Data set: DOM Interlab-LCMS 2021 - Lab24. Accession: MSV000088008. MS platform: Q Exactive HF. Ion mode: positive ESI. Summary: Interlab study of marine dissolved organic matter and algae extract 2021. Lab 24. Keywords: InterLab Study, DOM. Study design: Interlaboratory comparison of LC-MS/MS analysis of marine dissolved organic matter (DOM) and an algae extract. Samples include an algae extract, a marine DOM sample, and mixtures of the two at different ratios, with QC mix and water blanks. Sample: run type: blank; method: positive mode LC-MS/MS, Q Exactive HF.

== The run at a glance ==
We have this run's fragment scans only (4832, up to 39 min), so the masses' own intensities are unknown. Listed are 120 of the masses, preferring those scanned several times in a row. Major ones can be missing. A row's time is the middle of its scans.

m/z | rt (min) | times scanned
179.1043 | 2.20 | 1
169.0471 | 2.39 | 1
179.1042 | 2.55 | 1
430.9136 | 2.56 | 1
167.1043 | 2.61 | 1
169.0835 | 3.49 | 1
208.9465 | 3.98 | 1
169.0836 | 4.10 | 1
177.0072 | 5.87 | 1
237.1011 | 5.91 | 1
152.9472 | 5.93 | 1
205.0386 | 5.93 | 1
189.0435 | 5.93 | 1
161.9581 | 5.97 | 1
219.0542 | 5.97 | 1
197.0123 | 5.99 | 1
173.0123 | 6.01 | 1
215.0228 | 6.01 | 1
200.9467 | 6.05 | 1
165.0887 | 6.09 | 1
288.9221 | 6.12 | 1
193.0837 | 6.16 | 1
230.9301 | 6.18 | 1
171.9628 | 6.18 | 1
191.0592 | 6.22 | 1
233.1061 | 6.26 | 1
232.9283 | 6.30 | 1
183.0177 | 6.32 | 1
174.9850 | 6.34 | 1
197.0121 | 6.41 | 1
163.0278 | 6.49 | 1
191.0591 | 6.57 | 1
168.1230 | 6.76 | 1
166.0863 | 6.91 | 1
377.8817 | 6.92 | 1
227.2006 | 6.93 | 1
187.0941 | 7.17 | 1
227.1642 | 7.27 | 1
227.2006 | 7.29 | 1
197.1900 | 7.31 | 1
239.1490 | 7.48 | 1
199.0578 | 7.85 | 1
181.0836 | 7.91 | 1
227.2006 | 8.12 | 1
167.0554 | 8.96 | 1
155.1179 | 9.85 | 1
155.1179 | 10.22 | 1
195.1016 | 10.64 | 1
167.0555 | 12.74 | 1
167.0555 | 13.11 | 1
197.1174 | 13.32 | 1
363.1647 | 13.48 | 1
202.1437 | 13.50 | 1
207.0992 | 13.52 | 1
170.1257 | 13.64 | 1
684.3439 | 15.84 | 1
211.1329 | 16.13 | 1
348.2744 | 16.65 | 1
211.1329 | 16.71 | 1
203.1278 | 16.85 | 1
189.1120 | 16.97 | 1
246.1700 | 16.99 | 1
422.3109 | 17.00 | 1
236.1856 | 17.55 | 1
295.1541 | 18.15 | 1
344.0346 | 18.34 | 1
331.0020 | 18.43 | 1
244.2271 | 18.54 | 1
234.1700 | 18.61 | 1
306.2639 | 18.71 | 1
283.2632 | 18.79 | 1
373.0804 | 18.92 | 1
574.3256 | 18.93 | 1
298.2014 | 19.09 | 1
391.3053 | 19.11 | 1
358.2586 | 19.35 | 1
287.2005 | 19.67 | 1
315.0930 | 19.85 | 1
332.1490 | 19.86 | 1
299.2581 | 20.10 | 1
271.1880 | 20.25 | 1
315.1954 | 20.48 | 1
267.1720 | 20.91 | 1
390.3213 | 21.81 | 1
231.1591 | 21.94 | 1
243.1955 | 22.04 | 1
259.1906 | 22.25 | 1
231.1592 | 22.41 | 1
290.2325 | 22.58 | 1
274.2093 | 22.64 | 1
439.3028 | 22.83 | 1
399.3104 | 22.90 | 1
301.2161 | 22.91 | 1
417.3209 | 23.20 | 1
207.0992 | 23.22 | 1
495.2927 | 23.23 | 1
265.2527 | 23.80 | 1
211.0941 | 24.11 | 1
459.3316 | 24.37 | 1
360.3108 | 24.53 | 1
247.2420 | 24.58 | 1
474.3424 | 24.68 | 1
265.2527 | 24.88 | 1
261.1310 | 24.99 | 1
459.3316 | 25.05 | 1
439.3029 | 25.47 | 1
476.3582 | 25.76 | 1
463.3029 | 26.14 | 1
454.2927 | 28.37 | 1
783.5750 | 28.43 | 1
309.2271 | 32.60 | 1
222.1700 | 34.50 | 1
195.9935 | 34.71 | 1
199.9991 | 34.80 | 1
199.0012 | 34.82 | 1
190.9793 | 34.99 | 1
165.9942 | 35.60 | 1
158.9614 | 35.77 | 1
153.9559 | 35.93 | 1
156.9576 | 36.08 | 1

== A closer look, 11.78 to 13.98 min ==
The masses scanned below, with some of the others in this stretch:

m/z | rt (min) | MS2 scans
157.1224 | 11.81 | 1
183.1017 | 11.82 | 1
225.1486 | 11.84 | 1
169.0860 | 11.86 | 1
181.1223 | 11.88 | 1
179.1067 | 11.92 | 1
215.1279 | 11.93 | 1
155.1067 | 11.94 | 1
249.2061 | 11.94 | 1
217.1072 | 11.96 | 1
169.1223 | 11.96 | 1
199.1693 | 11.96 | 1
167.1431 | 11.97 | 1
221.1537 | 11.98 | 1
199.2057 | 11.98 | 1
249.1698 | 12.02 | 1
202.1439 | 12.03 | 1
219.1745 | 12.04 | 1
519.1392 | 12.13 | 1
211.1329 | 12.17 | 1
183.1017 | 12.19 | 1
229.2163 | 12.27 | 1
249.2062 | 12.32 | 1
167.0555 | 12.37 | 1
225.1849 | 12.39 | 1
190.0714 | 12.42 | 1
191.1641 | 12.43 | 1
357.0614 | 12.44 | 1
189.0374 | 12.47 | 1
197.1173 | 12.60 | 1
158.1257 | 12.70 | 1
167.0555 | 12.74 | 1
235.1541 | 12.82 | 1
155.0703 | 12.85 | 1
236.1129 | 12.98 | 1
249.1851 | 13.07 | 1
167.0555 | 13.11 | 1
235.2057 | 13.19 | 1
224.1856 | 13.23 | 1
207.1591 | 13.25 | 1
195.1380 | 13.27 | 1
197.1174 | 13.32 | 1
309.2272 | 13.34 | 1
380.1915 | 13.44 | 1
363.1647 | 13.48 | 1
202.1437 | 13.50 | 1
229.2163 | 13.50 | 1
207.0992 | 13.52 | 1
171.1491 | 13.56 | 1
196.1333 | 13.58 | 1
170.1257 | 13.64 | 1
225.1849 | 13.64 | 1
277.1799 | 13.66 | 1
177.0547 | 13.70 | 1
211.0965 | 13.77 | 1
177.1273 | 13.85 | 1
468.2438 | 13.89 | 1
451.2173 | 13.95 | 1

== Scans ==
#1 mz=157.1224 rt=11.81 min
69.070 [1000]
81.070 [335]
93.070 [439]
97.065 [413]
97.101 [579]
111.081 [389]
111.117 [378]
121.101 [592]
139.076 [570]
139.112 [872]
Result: Likely formula C9H16O2 ([M+H]+, ion C9H17O2+). Estimated probability 0.93. Class: Lactones.
Fragment ions: 139.112 C9H15O+ loss of H2O | 121.101 C9H13+ loss of 2 H2O | 111.117 C8H15+ loss of CH2O2 | 111.081 C7H11O+ loss of C2H6O | 97.101 C7H13+ loss of C2H4O2 | 97.065 C6H9O+ loss of C3H8O | 93.070 C7H9+ | 81.070 C6H9+ loss of C3H8O2 | 69.070 C5H9+ loss of C4H8O2
Possible structures for C9H16O2 [M+H]+ (probability): Delta-nonalactone, CCCCC1CCCC(=O)O1: 10% | Allyl hexanoate, C=CCOC(=O)CCCCC: 8% | Hept-trans-2-en-1-yl acetate, CCCCC=CCOC(C)=O: 6% | 8-ethyloxocan-2-one, CCC1CCCCCC(=O)O1: 6% | -Nonanolactone, CCCCCC1CCC(=O)O1: 5% | other: 65%

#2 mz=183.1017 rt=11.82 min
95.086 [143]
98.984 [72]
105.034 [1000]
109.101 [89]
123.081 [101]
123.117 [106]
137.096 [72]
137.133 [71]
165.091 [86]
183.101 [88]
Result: Likely formula C10H14O3 ([M+H]+, ion C10H15O3+). Estimated probability 0.82.
Fragment ions: 183.101 C10H15O3+ precursor | 165.091 C10H13O2+ loss of H2O | 137.096 C9H13O+ loss of CH2O2 | 123.081 C8H11O+ loss of C2H4O2 | 109.101 C8H13+ loss of C2H2O3 | 105.034 C7H5O+ | 95.086 C7H11+ loss of C3H4O3

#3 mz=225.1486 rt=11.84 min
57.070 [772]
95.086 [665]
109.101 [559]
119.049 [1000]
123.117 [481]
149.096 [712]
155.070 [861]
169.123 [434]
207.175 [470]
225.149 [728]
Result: The ion is C13H21O3+. Estimated probability 1.00.
Fragment ions: 225.149 C13H21O3+ precursor | 169.123 C10H17O2+ loss of C3H4O | 155.070 C8H11O3+ loss of C5H10 | 149.096 C10H13O+ loss of C3H8O2 | 123.117 C9H15+ | 119.049 C8H7O+ | 109.101 C8H13+ | 95.086 C7H11+ | 57.070 C4H9+

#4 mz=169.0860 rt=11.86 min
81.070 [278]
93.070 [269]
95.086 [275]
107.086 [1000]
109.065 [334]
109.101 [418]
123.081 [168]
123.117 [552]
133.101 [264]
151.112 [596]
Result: Likely formula C9H12O3 ([M+H]+, ion C9H13O3+). Estimated probability 0.92.
Fragment ions: 123.081 C8H11O+ loss of CH2O2 | 109.065 C7H9O+ loss of C2H4O2 | 107.086 C8H11+ loss of CH2O3 | 95.086 C7H11+ loss of C2H2O3 | 93.070 C7H9+ loss of C2H4O3 | 81.070 C6H9+ loss of C3H4O3

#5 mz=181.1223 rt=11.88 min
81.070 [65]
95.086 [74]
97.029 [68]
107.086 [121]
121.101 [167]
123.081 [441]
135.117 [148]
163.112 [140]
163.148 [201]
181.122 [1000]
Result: The ion is C11H17O2+. Estimated probability 1.00.
Fragment ions: 181.122 C11H17O2+ precursor | 163.112 C11H15O+ loss of H2O | 135.117 C10H15+ loss of CH2O2 | 123.081 C8H11O+ loss of C3H6O | 121.101 C9H13+ loss of C2H4O2 | 107.086 C8H11+ loss of C3H6O2 | 97.029 C5H5O2+ loss of C6H12 | 95.086 C7H11+ loss of C4H6O2 | 81.070 C6H9+
Possible structures for C11H16O2 [M+H]+ (probability): Dihydroactinidiolide, CC1(C)CCCC2(C)OC(=O)C=C12: 10% | CC1=C(C)C2(C)CC(=O)OC2(C)C1: 4% | other: 86%

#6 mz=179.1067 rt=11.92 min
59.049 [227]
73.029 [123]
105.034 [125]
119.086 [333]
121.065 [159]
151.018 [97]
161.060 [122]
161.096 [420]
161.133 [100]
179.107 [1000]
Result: The ion is C11H15O2+. Estimated probability 1.00.
Fragment ions: 179.107 C11H15O2+ precursor | 161.096 C11H13O+ loss of H2O | 121.065 C8H9O+ loss of C3H6O | 119.086 C9H11+ loss of C2H4O2 | 105.034 C7H5O+ loss of C4H10O | 73.029 C3H5O2+ | 59.049 C3H7O+

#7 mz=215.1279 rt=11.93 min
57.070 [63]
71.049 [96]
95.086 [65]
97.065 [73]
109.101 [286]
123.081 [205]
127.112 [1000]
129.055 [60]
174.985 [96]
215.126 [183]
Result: The ion is C11H19O4+. Estimated probability 0.96.
Fragment ions: 215.126 C11H19O4+ precursor | 129.055 C6H9O3+ loss of C5H10O | 127.112 C8H15O+ loss of C3H4O3 | 123.081 C8H11O+ loss of C3H8O3 | 109.101 C8H13+ | 97.065 C6H9O+ | 95.086 C7H11+ | 71.049 C4H7O+ | 57.070 C4H9+

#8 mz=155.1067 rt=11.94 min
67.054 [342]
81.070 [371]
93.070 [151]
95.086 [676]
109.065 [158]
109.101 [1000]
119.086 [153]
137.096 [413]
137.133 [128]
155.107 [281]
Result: The ion is C9H15O2+. Estimated probability 1.00.
Fragment ions: 155.107 C9H15O2+ precursor | 137.096 C9H13O+ loss of H2O | 119.086 C9H11+ loss of 2 H2O | 109.101 C8H13+ loss of CH2O2 | 109.065 C7H9O+ loss of C2H6O | 95.086 C7H11+ loss of C2H4O2 | 93.070 C7H9+ loss of C2H6O2 | 81.070 C6H9+ loss of C3H6O2 | 67.054 C5H7+ loss of C4H8O2

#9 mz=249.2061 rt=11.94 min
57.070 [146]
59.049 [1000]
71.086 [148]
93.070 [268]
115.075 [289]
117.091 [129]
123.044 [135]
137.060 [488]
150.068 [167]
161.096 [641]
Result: Likely formula C13H28O4 ([M+H]+, ion C13H29O4+). Estimated probability 0.96.
Fragment ions: 117.091 C6H13O2+ | 115.075 C6H11O2+ | 93.070 C7H9+ | 71.086 C5H11+ | 59.049 C3H7O+ | 57.070 C4H9+

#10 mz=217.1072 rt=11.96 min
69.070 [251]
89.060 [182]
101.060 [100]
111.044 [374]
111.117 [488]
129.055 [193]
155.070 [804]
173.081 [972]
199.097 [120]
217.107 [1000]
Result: Tentative composition C10H17O5+. Estimated probability 0.82.
Fragment ions: 217.107 C10H17O5+ precursor | 199.097 C10H15O4+ loss of H2O | 173.081 C8H13O4+ loss of C2H4O | 155.070 C8H11O3+ loss of C2H6O2 | 129.055 C6H9O3+ loss of C4H8O2 | 111.117 C8H15+ | 111.044 C6H7O2+ | 101.060 C5H9O2+ | 89.060 C4H9O2+ | 69.070 C5H9+

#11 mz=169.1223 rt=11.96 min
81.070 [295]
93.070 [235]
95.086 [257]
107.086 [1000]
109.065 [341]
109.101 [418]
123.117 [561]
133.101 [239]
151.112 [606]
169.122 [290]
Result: The ion is C10H17O2+. Estimated probability 1.00.
Fragment ions: 169.122 C10H17O2+ precursor | 151.112 C10H15O+ loss of H2O | 133.101 C10H13+ loss of 2 H2O | 123.117 C9H15+ loss of CH2O2 | 109.101 C8H13+ loss of C2H4O2 | 109.065 C7H9O+ loss of C3H8O | 107.086 C8H11+ loss of C2H6O2 | 95.086 C7H11+ loss of C3H6O2 | 93.070 C7H9+ loss of C3H8O2 | 81.070 C6H9+ loss of C4H8O2

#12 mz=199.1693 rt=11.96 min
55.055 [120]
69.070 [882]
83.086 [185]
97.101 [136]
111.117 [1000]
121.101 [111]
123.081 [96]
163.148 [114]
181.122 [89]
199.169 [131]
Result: Likely formula C12H22O2 ([M+H]+, ion C12H23O2+). Estimated probability 0.70.
Fragment ions: 199.169 C12H23O2+ precursor | 163.148 C12H19+ loss of 2 H2O | 121.101 C9H13+ | 111.117 C8H15+ loss of C4H8O2 | 97.101 C7H13+ | 83.086 C6H11+ | 69.070 C5H9+ | 55.055 C4H7+

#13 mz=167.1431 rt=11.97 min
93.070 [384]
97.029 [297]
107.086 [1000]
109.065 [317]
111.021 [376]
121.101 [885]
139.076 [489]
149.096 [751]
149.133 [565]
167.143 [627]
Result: The ion is C11H19O+. Estimated probability 1.00.
Fragment ions: 167.143 C11H19O+ precursor | 149.133 C11H17+ loss of H2O | 121.101 C9H13+ loss of C2H6O | 109.065 C7H9O+ loss of C4H10 | 107.086 C8H11+ loss of C3H8O | 93.070 C7H9+ loss of C4H10O

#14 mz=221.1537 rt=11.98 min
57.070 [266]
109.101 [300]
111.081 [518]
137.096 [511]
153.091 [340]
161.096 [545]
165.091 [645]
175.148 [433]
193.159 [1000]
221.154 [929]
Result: The ion is C14H21O2+. Estimated probability 1.00.
Fragment ions: 221.154 C14H21O2+ precursor | 193.159 C13H21O+ loss of CO | 175.148 C13H19+ loss of CH2O2 | 165.091 C10H13O2+ loss of C4H8 | 161.096 C11H13O+ loss of C3H8O | 153.091 C9H13O2+ loss of C5H8 | 137.096 C9H13O+ loss of C5H8O | 111.081 C7H11O+ | 109.101 C8H13+ | 57.070 C4H9+

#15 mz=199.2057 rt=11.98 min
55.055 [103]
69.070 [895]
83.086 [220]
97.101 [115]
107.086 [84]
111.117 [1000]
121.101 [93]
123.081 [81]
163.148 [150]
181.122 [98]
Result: Likely formula C13H26O ([M+H]+, ion C13H27O+). Estimated probability 0.96.
Fragment ions: 111.117 C8H15+ loss of C5H12O | 97.101 C7H13+ | 83.086 C6H11+ | 69.070 C5H9+ | 55.055 C4H7+

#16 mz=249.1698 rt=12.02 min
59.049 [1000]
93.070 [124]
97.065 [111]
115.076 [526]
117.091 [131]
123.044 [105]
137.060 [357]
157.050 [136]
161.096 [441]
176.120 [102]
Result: Likely formula C12H24O5 ([M+H]+, ion C12H25O5+). Estimated probability 0.97. Class: Organooxygen compounds.
Fragment ions: 176.120 C12H16O+• | 161.096 C11H13O+ | 123.044 C7H7O2+ | 117.091 C6H13O2+ | 115.076 C6H11O2+ | 97.065 C6H9O+ | 93.070 C7H9+ | 59.049 C3H7O+
Possible structures for C12H24O5 [M+H]+ (probability): 2-[2-[2-(oxiran-2-ylmethoxy)propoxy]propoxy]propan-1-ol, CC(CO)OCC(C)OCC(C)OCC1CO1: 8% | CC(O)COC(C)COC(C)COCC1CO1: 7% | other: 85%

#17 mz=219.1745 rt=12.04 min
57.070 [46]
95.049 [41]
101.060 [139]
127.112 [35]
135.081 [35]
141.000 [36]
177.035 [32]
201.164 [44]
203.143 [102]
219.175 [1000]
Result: The ion is C15H23O+. Estimated probability 0.91.
Fragment ions: 219.175 C15H23O+ precursor | 203.143 C14H19O+ loss of CH4 | 201.164 C15H21+ loss of H2O | 135.081 C9H11O+ loss of C6H12 | 127.112 C8H15O+ loss of C7H8 | 95.049 C6H7O+ | 57.070 C4H9+

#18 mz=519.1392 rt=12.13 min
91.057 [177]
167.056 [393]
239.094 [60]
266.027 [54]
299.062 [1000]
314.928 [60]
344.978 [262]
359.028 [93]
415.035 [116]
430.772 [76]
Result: Likely siloxane background ion. Estimated probability 0.95.

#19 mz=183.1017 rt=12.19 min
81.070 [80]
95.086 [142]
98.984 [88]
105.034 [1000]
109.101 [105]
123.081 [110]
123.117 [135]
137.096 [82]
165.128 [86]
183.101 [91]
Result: Likely formula C10H14O3 ([M+H]+, ion C10H15O3+). Estimated probability 0.82.
Fragment ions: 183.101 C10H15O3+ precursor | 137.096 C9H13O+ loss of CH2O2 | 123.081 C8H11O+ loss of C2H4O2 | 109.101 C8H13+ loss of C2H2O3 | 105.034 C7H5O+ | 95.086 C7H11+ loss of C3H4O3 | 81.070 C6H9+

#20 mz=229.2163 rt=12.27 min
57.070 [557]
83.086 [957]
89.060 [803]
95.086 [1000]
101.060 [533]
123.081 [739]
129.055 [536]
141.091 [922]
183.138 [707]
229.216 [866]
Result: Likely formula C14H28O2 ([M+H]+, ion C14H29O2+). Estimated probability 0.95.
Fragment ions: 229.216 C14H29O2+ precursor | 101.060 C5H9O2+ | 95.086 C7H11+ | 83.086 C6H11+ | 57.070 C4H9+

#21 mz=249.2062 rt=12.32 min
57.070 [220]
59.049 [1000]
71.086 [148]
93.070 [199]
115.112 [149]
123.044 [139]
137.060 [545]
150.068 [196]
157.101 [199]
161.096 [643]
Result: Likely formula C13H28O4 ([M+H]+, ion C13H29O4+). Estimated probability 0.96. Class: Organooxygen compounds.
Fragment ions: 115.112 C7H15O+ | 93.070 C7H9+ | 71.086 C5H11+ | 59.049 C3H7O+ | 57.070 C4H9+

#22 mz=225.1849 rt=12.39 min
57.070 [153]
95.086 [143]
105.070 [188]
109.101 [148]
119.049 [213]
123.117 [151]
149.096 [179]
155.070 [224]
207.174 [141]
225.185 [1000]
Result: The ion is C14H25O2+. Estimated probability 0.96.
Fragment ions: 225.185 C14H25O2+ precursor | 207.174 C14H23O+ loss of H2O | 123.117 C9H15+ | 109.101 C8H13+ | 105.070 C8H9+ | 95.086 C7H11+ | 57.070 C4H9+

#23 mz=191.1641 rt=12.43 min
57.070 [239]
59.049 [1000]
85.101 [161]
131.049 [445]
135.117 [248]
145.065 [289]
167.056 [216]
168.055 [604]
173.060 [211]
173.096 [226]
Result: Tentative composition C10H23O3+.

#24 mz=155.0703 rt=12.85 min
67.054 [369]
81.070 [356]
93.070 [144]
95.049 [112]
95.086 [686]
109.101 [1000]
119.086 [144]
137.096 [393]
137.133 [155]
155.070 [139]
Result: Likely formula C8H10O3 ([M+H]+, ion C8H11O3+). Estimated probability 0.72.
Fragment ions: 155.070 C8H11O3+ precursor | 95.049 C6H7O+ loss of C2H4O2 | 93.070 C7H9+ loss of CH2O3 | 81.070 C6H9+ loss of C2H2O3 | 67.054 C5H7+ loss of C3H4O3

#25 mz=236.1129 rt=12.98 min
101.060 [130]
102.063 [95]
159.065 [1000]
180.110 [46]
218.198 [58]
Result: [M+NH4]+ of C9H14O6, probably triacetin, CC(=O)OCC(COC(C)=O)OC(C)=O. Estimated probability 0.71.
Fragment ions: 159.065 C7H11O4+ loss of C2H7NO2 | 101.060 C5H9O2+
Possible structures for C9H14O6 [M+NH4]+ (probability): triacetin, CC(=O)OCC(COC(C)=O)OC(C)=O: 71% | 1,1-diacetyloxypropan-2-yl acetate, CC(=O)OC(C)C(OC(C)=O)OC(C)=O: 6% | other: 23%

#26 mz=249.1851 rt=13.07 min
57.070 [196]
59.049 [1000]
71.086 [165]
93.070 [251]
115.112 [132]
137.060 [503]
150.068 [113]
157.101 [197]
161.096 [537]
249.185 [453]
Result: Likely formula C16H24O2 ([M+H]+, ion C16H25O2+). Estimated probability 0.87.
Fragment ions: 249.185 C16H25O2+ precursor | 161.096 C11H13O+ loss of C5H12O | 150.068 C9H10O2+• | 137.060 C8H9O2+ | 115.112 C7H15O+ | 93.070 C7H9+ | 71.086 C5H11+ | 59.049 C3H7O+ | 57.070 C4H9+

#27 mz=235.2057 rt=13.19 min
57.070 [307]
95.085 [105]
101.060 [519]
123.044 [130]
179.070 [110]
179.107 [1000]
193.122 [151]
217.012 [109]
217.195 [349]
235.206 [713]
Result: Tentative composition C16H27O+. The call may need more than this one scan.

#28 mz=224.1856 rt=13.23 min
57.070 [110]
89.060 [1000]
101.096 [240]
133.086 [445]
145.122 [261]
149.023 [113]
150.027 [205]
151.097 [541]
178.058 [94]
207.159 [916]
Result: Best structure, with high confidence: Triethylene glycol monobutyl ether, CCCCOCCOCCOCCO (C10H22O4, [M+NH4]+). Estimated probability 0.97.
Fragment ions: 207.159 C10H23O4+ loss of NH3 | 151.097 C6H15O4+ loss of C4H11N | 145.122 C8H17O2+ | 101.096 C6H13O+ | 89.060 C4H9O2+ | 57.070 C4H9+
Possible structures for C10H22O4 [M+NH4]+ (probability): Triethylene glycol monobutyl ether, CCCCOCCOCCOCCO: 97% | other: 3%

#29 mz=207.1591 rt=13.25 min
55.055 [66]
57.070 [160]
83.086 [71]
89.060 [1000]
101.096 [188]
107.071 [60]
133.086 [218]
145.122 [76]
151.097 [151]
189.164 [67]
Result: Elutes with scan 28, and together they fit one molecule, C10H22O4, as [M+NH4]+ there and [M+H]+ here. Best structure, with high confidence: Triethylene glycol monobutyl ether, CCCCOCCOCCOCCO (C10H22O4, [M+H]+). Estimated probability 0.96. Class: Organooxygen compounds.
Fragment ions: 151.097 C6H15O4+ loss of C4H8 | 145.122 C8H17O2+ loss of C2H6O2 | 133.086 C6H13O3+ loss of C4H10O | 107.071 C4H11O3+ | 101.096 C6H13O+ | 89.060 C4H9O2+ | 83.086 C6H11+ | 57.070 C4H9+ | 55.055 C4H7+
Possible structures for C10H22O4 [M+H]+ (probability): Triethylene glycol monobutyl ether, CCCCOCCOCCOCCO: 96% | other: 4%

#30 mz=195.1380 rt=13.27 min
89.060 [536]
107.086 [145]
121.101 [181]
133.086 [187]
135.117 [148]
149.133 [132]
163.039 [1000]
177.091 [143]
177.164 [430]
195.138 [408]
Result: Likely formula C12H18O2 ([M+H]+, ion C12H19O2+).

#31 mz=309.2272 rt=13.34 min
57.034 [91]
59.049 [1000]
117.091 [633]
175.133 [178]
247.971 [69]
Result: Likely formula C15H32O6 ([M+H]+, ion C15H33O6+). Estimated probability 0.99. Class: Organooxygen compounds.
Fragment ions: 175.133 C9H19O3+ | 117.091 C6H13O2+ | 59.049 C3H7O+ | 57.034 C3H5O+

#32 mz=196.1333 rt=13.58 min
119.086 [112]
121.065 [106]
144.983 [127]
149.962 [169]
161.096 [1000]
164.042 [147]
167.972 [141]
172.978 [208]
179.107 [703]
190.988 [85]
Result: Likely formula C11H14O2 ([M+NH4]+, ion C11H18NO2+). Estimated probability 0.97.
Fragment ions: 179.107 C11H15O2+ loss of NH3 | 161.096 C11H13O+ loss of H2O + NH3 | 121.065 C8H9O+ loss of C3H9NO | 119.086 C9H11+ loss of C2H7NO2

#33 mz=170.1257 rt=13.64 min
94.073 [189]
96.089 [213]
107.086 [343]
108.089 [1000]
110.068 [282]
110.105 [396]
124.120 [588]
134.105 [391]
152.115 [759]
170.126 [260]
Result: The ion is C10H17O2+. The selected precursor is its M+1 isotope peak.

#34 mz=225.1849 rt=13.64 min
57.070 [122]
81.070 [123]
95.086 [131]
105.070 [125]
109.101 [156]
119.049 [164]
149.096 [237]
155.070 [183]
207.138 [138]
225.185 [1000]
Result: The ion is C14H25O2+. Estimated probability 0.96.
Fragment ions: 225.185 C14H25O2+ precursor | 109.101 C8H13+ | 105.070 C8H9+ | 95.086 C7H11+ | 81.070 C6H9+ | 57.070 C4H9+

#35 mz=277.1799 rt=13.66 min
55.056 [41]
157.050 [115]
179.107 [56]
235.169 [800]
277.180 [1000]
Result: Likely formula C17H24O3 ([M+H]+, ion C17H25O3+). Estimated probability 0.72.
Fragment ions: 277.180 C17H25O3+ precursor | 235.169 C15H23O2+ loss of C2H2O | 179.107 C11H15O2+ loss of C6H10O
Possible structures for C17H24O3 [M+H]+ (probability): (6-tert-butyl-2,2,4-trimethyl-3H-1-benzofuran-5-yl) acetate, CC(=O)Oc1c(C(C)(C)C)cc2c(c1C)CC(C)(C)O2: 8% | CCC1(C)CCc2c(C)c(OC(C)=O)c(C)c(C)c2O1: 4% | other: 88%

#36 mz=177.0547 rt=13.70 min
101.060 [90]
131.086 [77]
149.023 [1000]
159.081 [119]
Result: Tentatively Monoethyl phthalate, CCOC(=O)c1ccccc1C(=O)O or a related isomer (C10H10O4, [M+H-H2O]+). Estimated probability 0.61.
Fragment ions: 149.023 C8H5O3+ loss of C2H4
Possible structures for C10H10O4 [M+H-H2O]+ (probability): Monoethyl phthalate, CCOC(=O)c1ccccc1C(=O)O: 27% | other: 73%

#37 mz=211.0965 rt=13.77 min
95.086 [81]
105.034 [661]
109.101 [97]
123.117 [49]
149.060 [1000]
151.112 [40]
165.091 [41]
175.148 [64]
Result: [M+H]+ of C11H14O4; best candidate, uncertain: 2-(2-Hydroxyethoxy)ethyl benzoate, O=C(OCCOCCO)c1ccccc1. Estimated probability 0.53.
Fragment ions: 165.091 C10H13O2+ loss of CH2O2 | 149.060 C9H9O2+ loss of C2H6O2 | 123.117 C9H15+ loss of C2O4 | 109.101 C8H13+ | 105.034 C7H5O+ | 95.086 C7H11+
Possible structures for C11H14O4 [M+H]+ (probability): 2-(2-Hydroxyethoxy)ethyl benzoate, O=C(OCCOCCO)c1ccccc1: 53% | other: 47%

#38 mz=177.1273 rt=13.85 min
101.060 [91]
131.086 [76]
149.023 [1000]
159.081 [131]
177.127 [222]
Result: The ion is C12H17O+. Another ion of the same compound would help confirm this. Some main peaks are unassigned, so the spectrum may be mixed.

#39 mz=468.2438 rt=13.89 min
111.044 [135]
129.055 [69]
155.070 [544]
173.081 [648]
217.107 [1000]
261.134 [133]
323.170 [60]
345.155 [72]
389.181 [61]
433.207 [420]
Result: Likely formula C20H34O11 ([M+NH4]+, ion C20H38NO11+). Estimated probability 0.96. Class: Carboxylic acids and derivatives.
Fragment ions: 433.207 C20H33O10+ loss of H2O + NH3 | 389.181 C18H29O9+ | 323.170 C14H27O8+ | 261.134 C12H21O6+ | 217.107 C10H17O5+ | 173.081 C8H13O4+ | 155.070 C8H11O3+ | 129.055 C6H9O3+ | 111.044 C6H7O2+
Possible structures for C20H34O11 [M+NH4]+ (probability): O=C(O)CCCCC(=O)OCCOCCOCCOCCOC(=O)CCCCC(=O)O: 7% | O=C(CCCCC(=O)OCCOCCOC(=O)CCCCC(=O)OCCO)OCCO (in silico): 5% | other: 88%

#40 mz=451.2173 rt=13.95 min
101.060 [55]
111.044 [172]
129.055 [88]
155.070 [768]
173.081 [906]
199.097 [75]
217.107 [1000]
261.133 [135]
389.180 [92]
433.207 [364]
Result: Appears at about the same time as scan 39, and together they fit one molecule, C20H34O11, as [M+NH4]+ there and [M+H]+ here. The ion is then C20H35O11+.
Fragment ions: 433.207 C20H33O10+ loss of H2O | 389.180 C18H29O9+ loss of C2H6O2 | 261.133 C12H21O6+ | 217.107 C10H17O5+ | 199.097 C10H15O4+ | 173.081 C8H13O4+ | 155.070 C8H11O3+ | 129.055 C6H9O3+ | 111.044 C6H7O2+ | 101.060 C5H9O2+
Possible structures for C20H34O11 [M+H]+ (probability): O=C(O)CCCCC(=O)OCCOCCOC(=O)CCCCC(=O)OCCOCCO (in silico): 8% | O=C(CCCCC(=O)OCCOCCOC(=O)CCCCC(=O)OCCO)OCCO (in silico): 6% | other: 86%

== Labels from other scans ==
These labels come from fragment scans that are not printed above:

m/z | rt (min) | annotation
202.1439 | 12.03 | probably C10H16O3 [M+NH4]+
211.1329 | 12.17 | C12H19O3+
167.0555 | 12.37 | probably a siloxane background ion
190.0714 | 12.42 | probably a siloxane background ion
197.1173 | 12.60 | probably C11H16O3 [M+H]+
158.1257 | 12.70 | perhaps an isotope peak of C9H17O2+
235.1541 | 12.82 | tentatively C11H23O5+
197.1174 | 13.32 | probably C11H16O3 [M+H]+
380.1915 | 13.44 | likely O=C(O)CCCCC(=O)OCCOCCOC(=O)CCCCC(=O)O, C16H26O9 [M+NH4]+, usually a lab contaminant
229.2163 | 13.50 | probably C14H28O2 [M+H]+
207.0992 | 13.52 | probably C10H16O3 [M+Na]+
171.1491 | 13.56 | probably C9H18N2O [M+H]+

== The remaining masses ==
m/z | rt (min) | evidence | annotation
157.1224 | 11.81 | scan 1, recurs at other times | probably C9H16O2 [M+H]+ (perhaps background, or a peak's tail)
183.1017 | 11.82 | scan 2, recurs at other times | probably C10H14O3 [M+H]+ (perhaps background, or a peak's tail)
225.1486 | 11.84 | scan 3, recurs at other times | C13H21O3+ (perhaps background, or a peak's tail)
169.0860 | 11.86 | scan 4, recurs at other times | probably C9H12O3 [M+H]+ (perhaps background, or a peak's tail)
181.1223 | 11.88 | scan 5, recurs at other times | C11H17O2+ (perhaps background, or a peak's tail)
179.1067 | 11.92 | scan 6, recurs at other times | C11H15O2+ (perhaps background, or a peak's tail)
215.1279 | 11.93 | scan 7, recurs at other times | C11H19O4+ (perhaps background, or a peak's tail)
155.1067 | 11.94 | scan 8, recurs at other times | C9H15O2+ (perhaps background, or a peak's tail)
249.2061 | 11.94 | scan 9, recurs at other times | probably C13H28O4 [M+H]+ (perhaps background, or a peak's tail)
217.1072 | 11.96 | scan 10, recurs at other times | tentatively C10H17O5+ (perhaps background, or a peak's tail)
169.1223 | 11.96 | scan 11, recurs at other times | C10H17O2+ (perhaps background, or a peak's tail)
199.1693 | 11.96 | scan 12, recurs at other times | probably C12H22O2 [M+H]+ (perhaps background, or a peak's tail)
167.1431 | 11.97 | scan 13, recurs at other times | C11H19O+ (perhaps background, or a peak's tail)
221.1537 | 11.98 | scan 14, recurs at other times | C14H21O2+ (perhaps background, or a peak's tail)
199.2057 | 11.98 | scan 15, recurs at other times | probably C13H26O [M+H]+ (perhaps background, or a peak's tail)
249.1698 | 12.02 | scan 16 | probably C12H24O5 [M+H]+
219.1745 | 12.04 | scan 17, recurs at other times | C15H23O+ (perhaps background, or a peak's tail)
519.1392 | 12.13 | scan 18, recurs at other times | probably a siloxane background ion (perhaps background, or a peak's tail)
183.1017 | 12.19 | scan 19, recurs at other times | probably C10H14O3 [M+H]+ (perhaps background, or a peak's tail)
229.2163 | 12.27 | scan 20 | probably C14H28O2 [M+H]+
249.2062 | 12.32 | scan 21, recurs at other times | probably C13H28O4 [M+H]+ (perhaps background, or a peak's tail)
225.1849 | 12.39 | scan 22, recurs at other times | C14H25O2+ (perhaps background, or a peak's tail)
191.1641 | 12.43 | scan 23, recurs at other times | tentatively C10H23O3+ (perhaps background, or a peak's tail)
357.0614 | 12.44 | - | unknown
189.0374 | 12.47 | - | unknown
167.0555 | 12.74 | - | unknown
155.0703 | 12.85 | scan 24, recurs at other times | probably C8H10O3 [M+H]+ (perhaps background, or a peak's tail)
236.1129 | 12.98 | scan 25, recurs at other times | likely triacetin, C9H14O6 [M+NH4]+ (perhaps background, or a peak's tail)
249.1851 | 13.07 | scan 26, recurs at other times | probably C16H24O2 [M+H]+ (perhaps background, or a peak's tail)
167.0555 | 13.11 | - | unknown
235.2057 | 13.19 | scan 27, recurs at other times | tentatively C16H27O+ (perhaps background, or a peak's tail)
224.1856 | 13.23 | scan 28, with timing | probably [M+NH4]+ of the molecule that gives 207.1591 (Triethylene glycol monobutyl ether), usually a lab contaminant
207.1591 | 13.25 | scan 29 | Triethylene glycol monobutyl ether, C10H22O4 [M+H]+, usually a lab contaminant
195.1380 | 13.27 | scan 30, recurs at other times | probably C12H18O2 [M+H]+ (perhaps background, or a peak's tail)
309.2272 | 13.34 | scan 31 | probably C15H32O6 [M+H]+
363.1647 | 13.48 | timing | probably [M+H]+ of the molecule that gives 380.1915 (likely O=C(O)CCCCC(=O)OCCOCCOC(=O)CCCCC(=O)O), usually a lab contaminant
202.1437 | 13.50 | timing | probably [M+NH4]+ of the molecule that gives 207.0992 (C10H16O3)
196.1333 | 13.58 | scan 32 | probably C11H14O2 [M+NH4]+
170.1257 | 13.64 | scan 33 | perhaps an isotope peak of C10H17O2+
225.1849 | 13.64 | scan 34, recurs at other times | C14H25O2+ (perhaps background, or a peak's tail)
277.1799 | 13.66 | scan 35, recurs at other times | probably C17H24O3 [M+H]+ (perhaps background, or a peak's tail)
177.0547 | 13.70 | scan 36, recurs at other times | tentatively Monoethyl phthalate or an isomer, C10H10O4 [M+H-H2O]+, usually a lab contaminant (perhaps background, or a peak's tail)
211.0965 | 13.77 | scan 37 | tentatively 2-(2-Hydroxyethoxy)ethyl benzoate, C11H14O4 [M+H]+, usually a lab contaminant
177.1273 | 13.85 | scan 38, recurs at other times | probably C12H17O+ (the spectrum may be mixed) (perhaps background, or a peak's tail)
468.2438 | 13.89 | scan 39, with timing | probably [M+NH4]+ of the molecule that gives 451.2173 (C20H34O11)
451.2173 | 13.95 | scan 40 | probably C20H34O11 [M+H]+

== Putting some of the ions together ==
- At 13.25 min, 2 masses probably come from one molecule, Triethylene glycol monobutyl ether (C10H22O4), usually a lab contaminant: 207.1591 [M+H]+ and 224.1856 [M+NH4]+.
- At 13.44 min, 2 masses probably come from one molecule, likely O=C(O)CCCCC(=O)OCCOCCOC(=O)CCCCC(=O)O (C16H26O9), usually a lab contaminant: 380.1915 [M+NH4]+ and 363.1647 [M+H]+.
- At 13.52 min, 2 masses probably come from one molecule, C10H16O3: 207.0992 [M+Na]+ and 202.1437 [M+NH4]+.
- At 13.95 min, 2 masses probably come from one molecule, C20H34O11: 451.2173 [M+H]+ and 468.2438 [M+NH4]+.